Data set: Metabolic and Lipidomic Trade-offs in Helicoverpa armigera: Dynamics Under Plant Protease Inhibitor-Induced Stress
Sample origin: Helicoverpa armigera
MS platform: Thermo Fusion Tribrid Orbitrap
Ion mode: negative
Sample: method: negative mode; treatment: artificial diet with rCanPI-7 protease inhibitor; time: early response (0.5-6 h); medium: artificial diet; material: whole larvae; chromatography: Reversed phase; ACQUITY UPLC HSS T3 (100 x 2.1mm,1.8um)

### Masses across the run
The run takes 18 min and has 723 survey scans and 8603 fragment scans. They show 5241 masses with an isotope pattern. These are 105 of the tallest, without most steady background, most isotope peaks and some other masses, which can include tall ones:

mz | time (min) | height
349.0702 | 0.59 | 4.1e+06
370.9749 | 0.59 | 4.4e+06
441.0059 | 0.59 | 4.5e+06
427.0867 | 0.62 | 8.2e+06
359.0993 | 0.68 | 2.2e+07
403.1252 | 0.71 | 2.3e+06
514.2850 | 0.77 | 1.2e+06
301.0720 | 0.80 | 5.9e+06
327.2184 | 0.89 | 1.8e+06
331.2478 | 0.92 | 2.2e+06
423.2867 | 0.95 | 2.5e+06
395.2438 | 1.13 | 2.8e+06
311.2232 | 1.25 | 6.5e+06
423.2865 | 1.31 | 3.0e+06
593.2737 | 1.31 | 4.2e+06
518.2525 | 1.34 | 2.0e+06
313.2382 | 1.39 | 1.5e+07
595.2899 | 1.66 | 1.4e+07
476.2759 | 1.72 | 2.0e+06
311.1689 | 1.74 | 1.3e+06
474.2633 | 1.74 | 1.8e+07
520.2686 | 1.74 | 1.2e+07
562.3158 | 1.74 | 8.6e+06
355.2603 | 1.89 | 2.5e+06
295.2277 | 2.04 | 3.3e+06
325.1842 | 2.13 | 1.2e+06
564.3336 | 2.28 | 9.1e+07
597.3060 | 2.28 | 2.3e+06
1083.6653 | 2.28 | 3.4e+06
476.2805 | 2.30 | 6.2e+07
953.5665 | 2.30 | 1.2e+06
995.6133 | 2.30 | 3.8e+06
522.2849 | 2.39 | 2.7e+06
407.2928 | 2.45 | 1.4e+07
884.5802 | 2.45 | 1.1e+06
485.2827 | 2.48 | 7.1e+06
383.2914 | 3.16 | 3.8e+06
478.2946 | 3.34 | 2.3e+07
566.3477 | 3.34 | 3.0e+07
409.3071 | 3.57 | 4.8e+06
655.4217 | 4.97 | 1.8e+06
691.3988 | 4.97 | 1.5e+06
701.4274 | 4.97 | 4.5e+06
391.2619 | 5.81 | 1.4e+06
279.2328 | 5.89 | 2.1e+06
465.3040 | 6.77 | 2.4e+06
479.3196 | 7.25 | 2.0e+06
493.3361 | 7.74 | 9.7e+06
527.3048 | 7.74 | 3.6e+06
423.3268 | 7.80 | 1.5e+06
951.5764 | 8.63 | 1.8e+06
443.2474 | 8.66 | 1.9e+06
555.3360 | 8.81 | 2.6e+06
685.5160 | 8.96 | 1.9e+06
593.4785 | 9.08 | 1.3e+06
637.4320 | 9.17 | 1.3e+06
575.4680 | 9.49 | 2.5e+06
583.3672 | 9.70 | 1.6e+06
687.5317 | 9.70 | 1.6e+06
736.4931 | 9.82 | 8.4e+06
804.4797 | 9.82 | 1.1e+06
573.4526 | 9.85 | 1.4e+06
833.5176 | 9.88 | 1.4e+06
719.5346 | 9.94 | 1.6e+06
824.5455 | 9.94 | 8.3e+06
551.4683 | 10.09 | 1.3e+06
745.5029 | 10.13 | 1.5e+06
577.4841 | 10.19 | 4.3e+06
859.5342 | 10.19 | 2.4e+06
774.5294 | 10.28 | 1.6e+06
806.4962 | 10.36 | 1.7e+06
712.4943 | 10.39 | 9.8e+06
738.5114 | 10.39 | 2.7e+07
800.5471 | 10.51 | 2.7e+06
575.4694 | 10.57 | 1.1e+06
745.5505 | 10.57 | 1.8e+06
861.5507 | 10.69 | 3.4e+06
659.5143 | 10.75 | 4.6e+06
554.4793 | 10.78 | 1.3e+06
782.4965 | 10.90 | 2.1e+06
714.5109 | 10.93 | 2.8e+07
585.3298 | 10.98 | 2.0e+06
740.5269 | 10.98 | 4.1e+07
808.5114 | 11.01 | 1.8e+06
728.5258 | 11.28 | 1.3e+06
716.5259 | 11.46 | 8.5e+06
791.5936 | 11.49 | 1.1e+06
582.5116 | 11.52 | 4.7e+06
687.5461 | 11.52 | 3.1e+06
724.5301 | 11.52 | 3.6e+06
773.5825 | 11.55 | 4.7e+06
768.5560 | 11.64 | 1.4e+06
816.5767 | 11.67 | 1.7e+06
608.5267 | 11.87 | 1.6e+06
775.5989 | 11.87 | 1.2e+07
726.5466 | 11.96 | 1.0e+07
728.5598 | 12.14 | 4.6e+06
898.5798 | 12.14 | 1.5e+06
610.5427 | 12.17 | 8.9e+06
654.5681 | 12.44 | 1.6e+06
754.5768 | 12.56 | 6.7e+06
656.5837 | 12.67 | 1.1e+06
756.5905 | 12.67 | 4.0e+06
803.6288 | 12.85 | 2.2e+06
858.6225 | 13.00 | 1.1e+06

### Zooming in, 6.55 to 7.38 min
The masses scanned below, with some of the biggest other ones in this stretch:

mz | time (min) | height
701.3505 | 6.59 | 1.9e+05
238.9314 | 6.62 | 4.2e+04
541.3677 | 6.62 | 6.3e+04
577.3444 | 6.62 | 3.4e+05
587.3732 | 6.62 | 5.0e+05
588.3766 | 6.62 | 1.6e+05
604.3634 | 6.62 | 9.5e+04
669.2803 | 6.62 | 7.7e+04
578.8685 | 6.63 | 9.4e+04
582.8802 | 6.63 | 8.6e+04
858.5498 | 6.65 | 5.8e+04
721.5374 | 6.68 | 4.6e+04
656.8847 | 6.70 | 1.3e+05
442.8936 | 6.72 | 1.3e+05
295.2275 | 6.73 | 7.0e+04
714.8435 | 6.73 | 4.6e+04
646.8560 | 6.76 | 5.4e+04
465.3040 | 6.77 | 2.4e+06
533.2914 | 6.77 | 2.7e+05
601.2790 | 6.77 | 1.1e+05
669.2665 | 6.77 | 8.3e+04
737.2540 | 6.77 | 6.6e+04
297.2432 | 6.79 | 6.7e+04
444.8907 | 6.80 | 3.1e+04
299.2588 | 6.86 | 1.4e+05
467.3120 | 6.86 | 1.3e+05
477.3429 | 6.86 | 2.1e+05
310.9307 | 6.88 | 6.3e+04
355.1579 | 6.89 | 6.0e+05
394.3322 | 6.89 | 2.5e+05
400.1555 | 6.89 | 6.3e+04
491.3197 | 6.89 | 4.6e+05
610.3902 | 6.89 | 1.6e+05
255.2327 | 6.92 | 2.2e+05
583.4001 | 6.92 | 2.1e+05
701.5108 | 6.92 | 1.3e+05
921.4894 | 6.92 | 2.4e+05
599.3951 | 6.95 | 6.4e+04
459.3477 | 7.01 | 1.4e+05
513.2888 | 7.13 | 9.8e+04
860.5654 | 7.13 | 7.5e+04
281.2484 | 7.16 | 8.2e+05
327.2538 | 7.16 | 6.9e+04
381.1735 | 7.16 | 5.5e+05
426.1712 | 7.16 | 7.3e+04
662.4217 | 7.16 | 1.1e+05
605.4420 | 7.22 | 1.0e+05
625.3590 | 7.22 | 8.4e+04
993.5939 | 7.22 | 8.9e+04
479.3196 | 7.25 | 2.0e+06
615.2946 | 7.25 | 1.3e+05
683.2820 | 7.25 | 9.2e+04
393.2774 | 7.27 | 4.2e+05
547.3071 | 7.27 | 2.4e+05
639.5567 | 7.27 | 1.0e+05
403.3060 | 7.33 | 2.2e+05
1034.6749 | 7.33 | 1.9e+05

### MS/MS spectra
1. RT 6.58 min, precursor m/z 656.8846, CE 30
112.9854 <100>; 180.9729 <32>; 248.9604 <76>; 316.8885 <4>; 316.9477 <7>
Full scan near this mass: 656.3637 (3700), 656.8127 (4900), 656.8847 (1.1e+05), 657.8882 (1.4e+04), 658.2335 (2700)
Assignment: Reads as inorganic or metal-containing ion. Estimated probability 0.80.

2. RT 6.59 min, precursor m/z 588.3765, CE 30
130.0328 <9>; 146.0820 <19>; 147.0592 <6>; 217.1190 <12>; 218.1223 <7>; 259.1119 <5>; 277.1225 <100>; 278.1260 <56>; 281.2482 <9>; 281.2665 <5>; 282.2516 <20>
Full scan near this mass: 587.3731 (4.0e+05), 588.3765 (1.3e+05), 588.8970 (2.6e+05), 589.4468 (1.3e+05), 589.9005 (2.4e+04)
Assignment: Ion formula probably C30H55N2O7S-. What was isolated is the M+1 isotope of that ion. Estimated probability 0.76. The spectrum may be mixed.

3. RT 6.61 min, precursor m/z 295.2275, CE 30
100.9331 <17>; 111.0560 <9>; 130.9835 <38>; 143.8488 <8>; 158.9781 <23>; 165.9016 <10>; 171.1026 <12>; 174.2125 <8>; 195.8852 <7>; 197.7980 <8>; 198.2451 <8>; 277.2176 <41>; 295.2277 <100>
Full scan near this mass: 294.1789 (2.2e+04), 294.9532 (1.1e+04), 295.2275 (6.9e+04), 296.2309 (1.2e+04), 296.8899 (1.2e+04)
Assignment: Ion formula C18H31O3-; adduct and structure open.

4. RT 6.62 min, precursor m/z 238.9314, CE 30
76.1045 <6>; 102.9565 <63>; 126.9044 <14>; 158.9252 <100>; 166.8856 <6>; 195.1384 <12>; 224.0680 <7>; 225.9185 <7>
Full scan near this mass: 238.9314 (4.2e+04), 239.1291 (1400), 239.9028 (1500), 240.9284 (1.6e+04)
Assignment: Reads as inorganic or metal-containing ion. A better scan would help confirm this. Estimated probability 0.78.

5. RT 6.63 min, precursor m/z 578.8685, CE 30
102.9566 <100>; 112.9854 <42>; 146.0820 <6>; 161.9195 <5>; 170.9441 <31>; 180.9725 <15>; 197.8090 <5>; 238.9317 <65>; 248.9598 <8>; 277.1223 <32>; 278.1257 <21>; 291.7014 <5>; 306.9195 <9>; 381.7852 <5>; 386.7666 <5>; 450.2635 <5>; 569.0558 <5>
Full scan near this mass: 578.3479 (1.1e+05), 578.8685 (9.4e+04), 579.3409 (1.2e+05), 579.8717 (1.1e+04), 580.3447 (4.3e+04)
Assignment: Reads as inorganic or metal-containing ion. Estimated probability 0.80. The spectrum may be mixed.

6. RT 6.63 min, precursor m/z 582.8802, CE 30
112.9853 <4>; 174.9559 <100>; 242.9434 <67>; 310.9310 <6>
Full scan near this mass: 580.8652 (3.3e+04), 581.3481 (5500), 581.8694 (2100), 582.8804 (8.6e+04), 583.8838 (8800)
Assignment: Reads as inorganic or metal-containing ion. Estimated probability 0.80.

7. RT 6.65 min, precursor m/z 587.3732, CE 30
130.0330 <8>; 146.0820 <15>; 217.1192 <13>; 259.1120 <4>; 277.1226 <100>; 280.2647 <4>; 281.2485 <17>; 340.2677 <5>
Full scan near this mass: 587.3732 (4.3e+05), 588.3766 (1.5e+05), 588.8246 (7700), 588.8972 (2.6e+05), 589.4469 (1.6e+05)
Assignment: Ion formula probably C30H55N2O7S-. Estimated probability 0.78.
Annotated peaks: 340.2677 = C20H38NOS-; 281.2485 = C18H33O2-; 280.2647 = C18H34NO-; 217.1192 = C9H17N2O4-; 146.0820 = C6H12NO3-; 130.0330 = C5H8NOS-

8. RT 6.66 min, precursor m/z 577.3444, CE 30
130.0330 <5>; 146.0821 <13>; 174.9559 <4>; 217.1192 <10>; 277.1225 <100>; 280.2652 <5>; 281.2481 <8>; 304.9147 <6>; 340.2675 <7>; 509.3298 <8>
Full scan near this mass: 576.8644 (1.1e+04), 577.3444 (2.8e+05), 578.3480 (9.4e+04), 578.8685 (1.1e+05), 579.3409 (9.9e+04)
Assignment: Comes out with scan 7, and together they fit one molecule, C29H54N2O5S, as [M+HCOO]- there and [M+Cl]- here. The ion is then C29H54ClN2O5S-.
Annotated peaks: 340.2675 = C20H38NOS-; 281.2481 = C18H33O2-; 280.2652 = C18H34NO-; 217.1192 = C9H17N2O4-; 174.9559 = C4ClN2O4-; 146.0821 = C6H12NO3-; 130.0330 = C5H8NOS-

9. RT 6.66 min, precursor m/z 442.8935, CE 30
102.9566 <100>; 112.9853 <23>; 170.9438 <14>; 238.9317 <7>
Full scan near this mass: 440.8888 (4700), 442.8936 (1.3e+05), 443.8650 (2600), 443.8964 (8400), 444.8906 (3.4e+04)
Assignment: Reads as inorganic or metal-containing ion. Estimated probability 0.80.

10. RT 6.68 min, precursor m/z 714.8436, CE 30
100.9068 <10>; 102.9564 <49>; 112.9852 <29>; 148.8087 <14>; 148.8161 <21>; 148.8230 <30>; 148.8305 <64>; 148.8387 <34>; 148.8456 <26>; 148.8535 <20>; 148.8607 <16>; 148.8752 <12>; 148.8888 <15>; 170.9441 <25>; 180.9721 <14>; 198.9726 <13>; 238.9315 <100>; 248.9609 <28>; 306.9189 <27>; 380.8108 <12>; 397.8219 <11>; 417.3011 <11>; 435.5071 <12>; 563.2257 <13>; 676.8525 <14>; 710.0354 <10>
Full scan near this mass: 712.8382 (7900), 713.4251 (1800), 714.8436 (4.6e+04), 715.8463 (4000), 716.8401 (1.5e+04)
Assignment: Likely salt cluster ion: C10H10O20ClNa10-. Estimated probability 0.76.

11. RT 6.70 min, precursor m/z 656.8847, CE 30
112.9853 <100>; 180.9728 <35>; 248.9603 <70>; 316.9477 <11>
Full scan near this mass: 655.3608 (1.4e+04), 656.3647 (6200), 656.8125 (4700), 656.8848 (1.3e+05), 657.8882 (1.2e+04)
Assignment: Reads as inorganic or metal-containing ion. Estimated probability 0.80.

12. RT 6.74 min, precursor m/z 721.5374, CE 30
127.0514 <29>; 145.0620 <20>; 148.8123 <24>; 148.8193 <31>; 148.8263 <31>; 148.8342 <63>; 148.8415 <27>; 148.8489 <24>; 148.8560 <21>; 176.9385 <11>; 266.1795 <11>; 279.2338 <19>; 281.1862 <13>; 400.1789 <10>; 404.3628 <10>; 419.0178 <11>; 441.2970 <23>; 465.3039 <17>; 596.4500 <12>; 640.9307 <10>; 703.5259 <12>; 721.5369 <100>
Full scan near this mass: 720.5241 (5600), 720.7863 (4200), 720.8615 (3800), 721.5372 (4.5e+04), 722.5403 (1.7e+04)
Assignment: Losses from the precursor: H2O to 703.5259.

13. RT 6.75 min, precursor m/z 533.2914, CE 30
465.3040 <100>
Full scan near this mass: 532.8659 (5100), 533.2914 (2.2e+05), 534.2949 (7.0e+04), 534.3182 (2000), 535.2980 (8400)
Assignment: C28H46NaO6S-; most likely C27H46O4S as [M-H+HCOONa]-. No structure assigned. Estimated probability 0.84. Likely class: Steroids and steroid derivatives. Another ion of the same compound would help confirm this.

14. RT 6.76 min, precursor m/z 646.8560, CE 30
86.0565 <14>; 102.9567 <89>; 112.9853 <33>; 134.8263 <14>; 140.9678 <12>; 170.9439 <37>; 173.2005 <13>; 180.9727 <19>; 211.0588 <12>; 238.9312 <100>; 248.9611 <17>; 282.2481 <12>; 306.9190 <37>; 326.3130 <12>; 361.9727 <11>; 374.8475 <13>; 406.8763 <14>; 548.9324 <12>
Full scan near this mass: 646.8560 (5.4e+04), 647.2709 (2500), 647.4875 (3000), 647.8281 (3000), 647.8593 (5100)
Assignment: Reads as inorganic or metal-containing ion. Estimated probability 0.80.

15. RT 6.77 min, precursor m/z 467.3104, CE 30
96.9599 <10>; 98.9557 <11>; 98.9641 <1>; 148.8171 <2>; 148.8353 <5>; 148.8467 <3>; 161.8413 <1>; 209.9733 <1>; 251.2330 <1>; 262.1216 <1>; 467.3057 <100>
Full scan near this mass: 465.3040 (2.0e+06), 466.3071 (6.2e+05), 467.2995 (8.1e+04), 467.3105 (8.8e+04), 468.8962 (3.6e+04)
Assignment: Ion formula probably C27H45O4S-. What was isolated is the M+2 isotope of that ion.

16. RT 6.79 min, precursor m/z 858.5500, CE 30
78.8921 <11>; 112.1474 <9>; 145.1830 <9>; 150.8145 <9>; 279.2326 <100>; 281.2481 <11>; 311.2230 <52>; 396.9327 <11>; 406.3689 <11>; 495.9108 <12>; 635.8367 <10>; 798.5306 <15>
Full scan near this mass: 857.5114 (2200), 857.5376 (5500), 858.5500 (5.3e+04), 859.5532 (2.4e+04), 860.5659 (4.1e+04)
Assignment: A weak lead: PC 36:4;O2, C44H80NO10P, [M+HCOO]-. Estimated probability 0.82.
Annotated peaks: 798.5306 = C43H77NO10P- (C2H4O2 lost); 406.3689 = C26H48NO2-; 311.2230 = C18H31O4-; 281.2481 = C18H33O2-; 279.2326 = C18H31O2-

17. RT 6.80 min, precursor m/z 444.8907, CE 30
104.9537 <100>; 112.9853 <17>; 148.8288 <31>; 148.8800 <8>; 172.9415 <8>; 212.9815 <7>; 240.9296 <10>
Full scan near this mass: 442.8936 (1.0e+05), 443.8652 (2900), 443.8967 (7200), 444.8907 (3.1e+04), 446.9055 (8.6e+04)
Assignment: Reads as inorganic or metal-containing ion. Estimated probability 0.80.

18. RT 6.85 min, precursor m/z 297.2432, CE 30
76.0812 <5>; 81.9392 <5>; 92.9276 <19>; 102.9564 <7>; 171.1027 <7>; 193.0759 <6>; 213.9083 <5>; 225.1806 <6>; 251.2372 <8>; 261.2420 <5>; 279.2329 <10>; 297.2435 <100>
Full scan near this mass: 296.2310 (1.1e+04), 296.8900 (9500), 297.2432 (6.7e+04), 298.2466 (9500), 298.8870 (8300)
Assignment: Ion formula probably C18H33O3-.

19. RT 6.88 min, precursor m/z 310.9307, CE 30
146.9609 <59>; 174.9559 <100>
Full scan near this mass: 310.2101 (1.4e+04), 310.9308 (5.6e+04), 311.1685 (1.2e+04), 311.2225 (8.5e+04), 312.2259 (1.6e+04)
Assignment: Reads as inorganic or metal-containing ion. Estimated probability 0.80. The spectrum may be mixed.

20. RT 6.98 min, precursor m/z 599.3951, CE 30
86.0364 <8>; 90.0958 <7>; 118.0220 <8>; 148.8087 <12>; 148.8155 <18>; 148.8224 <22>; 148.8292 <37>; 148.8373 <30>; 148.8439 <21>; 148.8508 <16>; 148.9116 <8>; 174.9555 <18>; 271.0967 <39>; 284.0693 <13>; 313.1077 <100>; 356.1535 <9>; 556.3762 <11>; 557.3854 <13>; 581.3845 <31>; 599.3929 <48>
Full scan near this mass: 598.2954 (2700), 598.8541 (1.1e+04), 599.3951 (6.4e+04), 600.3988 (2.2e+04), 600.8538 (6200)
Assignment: Ion formula probably C36H55O7-. Estimated probability 0.51.
Annotated peaks: 599.3929 = C36H55O7- precursor; 581.3845 = C36H53O6- (H2O lost); 557.3854 = C34H53O6- (C2H2O lost); 556.3762 = C34H52O6-•; 313.1077 = C18H17O5-; 284.0693 = C16H12O5-•; 271.0967 = C16H15O4-

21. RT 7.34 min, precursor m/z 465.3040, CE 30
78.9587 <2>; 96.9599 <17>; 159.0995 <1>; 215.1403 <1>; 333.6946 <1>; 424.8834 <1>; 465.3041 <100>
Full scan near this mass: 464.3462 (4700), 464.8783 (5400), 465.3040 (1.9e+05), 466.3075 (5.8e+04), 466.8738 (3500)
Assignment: This mass peaks at the same time as that of scan 13, and together they fit one molecule, C27H46O4S, as [M-H+HCOONa]- there and [M-H]- here. Tentatively cholesterol sulfate, CC(C)CCCC(C)C1CCC2C3CC=C4CC(OS(=O)(=O)O)CCC4(C)C3CCC12C (C27H46O4S, [M-H]-). Estimated probability 0.52.
Chance of each structure for C27H46O4S [M-H]-: cholesterol sulfate, CC(C)CCCC(C)C1CCC2C3CC=C4CC(OS(=O)(=O)O)CCC4(C)C3CCC12C 52%; CC(CCC(C)(C)C)C1CCC2C3CC=C4CC(OS(=O)(=O)O)CCC4(C)C3CCC12C 7%; CC(C)CCCC(C)C1CC2C3CC=C4CC(OS(=O)(=O)O)CCC4(C)C3CCC2(C)C1 6%; CC(C)CCCC(C)C1CCC2C3CC=C4CCCC(OS(=O)(=O)O)C4(C)C3CCC12C 4%; 5a-cholest-7-en-3b-ol sulfate, CC(C)CCCC(C)C1CCC2C3=CCC4CC(OS(=O)(=O)O)CCC4(C)C3CCC21C 3%; other 28%
Annotated peaks: 465.3041 = C27H45O4S- precursor; 96.9599 = HO4S-

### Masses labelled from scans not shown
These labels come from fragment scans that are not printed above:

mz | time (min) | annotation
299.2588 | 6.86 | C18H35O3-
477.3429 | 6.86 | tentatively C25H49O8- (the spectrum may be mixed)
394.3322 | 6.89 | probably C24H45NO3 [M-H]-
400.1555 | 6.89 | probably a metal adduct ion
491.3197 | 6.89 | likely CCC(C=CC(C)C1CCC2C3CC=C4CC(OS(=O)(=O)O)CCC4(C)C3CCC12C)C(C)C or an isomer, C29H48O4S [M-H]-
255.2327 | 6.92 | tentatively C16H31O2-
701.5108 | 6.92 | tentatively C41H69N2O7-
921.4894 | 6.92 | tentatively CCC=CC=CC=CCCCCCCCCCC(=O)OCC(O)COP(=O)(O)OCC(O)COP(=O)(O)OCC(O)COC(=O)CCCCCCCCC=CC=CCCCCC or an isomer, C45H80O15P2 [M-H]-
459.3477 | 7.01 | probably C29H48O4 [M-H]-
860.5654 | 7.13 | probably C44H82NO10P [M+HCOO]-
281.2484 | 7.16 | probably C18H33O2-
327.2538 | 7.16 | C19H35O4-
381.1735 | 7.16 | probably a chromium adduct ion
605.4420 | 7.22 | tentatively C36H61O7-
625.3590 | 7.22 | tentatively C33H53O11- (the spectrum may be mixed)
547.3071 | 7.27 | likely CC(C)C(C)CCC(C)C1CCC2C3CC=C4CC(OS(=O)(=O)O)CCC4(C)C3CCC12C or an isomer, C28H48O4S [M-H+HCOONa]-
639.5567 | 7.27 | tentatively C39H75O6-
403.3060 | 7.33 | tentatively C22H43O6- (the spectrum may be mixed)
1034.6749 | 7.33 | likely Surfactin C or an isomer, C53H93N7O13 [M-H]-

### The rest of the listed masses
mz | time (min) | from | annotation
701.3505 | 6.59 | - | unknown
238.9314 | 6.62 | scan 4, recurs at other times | probably an inorganic or metal-containing ion (perhaps background, or a peak's tail)
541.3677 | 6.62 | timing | probably [M-H]- of the molecule that gives 577.3444 (C29H54N2O5S)
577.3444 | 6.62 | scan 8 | probably C29H54N2O5S [M+Cl]-
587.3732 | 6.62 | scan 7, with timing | probably [M+HCOO]- of the molecule that gives 577.3444 (C29H54N2O5S)
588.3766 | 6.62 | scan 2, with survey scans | probably an isotope peak of 587.3732
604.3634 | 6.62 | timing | probably [M+NO3]- of the molecule that gives 577.3444 (C29H54N2O5S)
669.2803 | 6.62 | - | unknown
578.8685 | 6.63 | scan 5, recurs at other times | probably an inorganic or metal-containing ion (perhaps background, or a peak's tail)
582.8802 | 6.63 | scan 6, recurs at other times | probably an inorganic or metal-containing ion (perhaps background, or a peak's tail)
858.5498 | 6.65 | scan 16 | tentatively PC 36:4;O2, C44H80NO10P [M+HCOO]-
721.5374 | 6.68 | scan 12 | unknown
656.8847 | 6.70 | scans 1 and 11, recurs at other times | probably an inorganic or metal-containing ion (perhaps background, or a peak's tail)
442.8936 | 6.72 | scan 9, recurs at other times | probably an inorganic or metal-containing ion (perhaps background, or a peak's tail)
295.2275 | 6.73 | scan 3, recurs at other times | probably C18H31O3- (perhaps background, or a peak's tail)
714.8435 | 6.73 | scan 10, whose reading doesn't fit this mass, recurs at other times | unknown (perhaps background, or a peak's tail)
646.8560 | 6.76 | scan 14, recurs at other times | probably an inorganic or metal-containing ion (perhaps background, or a peak's tail)
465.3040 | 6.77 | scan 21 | tentatively cholesterol sulfate, C27H46O4S [M-H]-
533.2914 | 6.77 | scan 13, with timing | probably [M-H+HCOONa]- of the molecule that gives 465.3040 (tentatively cholesterol sulfate)
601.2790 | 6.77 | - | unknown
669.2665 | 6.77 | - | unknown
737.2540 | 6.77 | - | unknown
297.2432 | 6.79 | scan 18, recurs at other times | tentatively C18H33O3- (perhaps background, or a peak's tail)
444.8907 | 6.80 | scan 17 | probably an inorganic or metal-containing ion
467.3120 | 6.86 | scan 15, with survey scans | probably an isotope peak of 465.3040
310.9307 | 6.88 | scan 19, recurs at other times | probably an inorganic or metal-containing ion (perhaps background, or a peak's tail)
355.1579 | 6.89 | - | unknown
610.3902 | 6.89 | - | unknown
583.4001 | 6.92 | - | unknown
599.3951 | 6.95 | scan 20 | tentatively C36H55O7-
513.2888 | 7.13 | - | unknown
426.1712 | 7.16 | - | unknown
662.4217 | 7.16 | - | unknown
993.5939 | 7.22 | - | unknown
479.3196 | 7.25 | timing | probably [M-H]- of the molecule that gives 547.3071 (C28H48O4S)
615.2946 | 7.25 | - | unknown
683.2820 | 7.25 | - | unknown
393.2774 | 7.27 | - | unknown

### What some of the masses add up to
- At 6.62 min, 4 masses probably come from one molecule, C29H54N2O5S: 577.3444 [M+Cl]-, 541.3677 [M-H]-, 587.3732 [M+HCOO]- and 604.3634 [M+NO3]-.
- At 6.77 min, 2 masses probably come from one molecule, tentatively cholesterol sulfate (C27H46O4S): 465.3040 [M-H]- and 533.2914 [M-H+HCOONa]-.
- At 7.27 min, 2 masses probably come from one molecule, likely CC(C)C(C)CCC(C)C1CCC2C3CC=C4CC(OS(=O)(=O)O)CCC4(C)C3CCC12C or an isomer (C28H48O4S): 547.3071 [M-H+HCOONa]- and 479.3196 [M-H]-.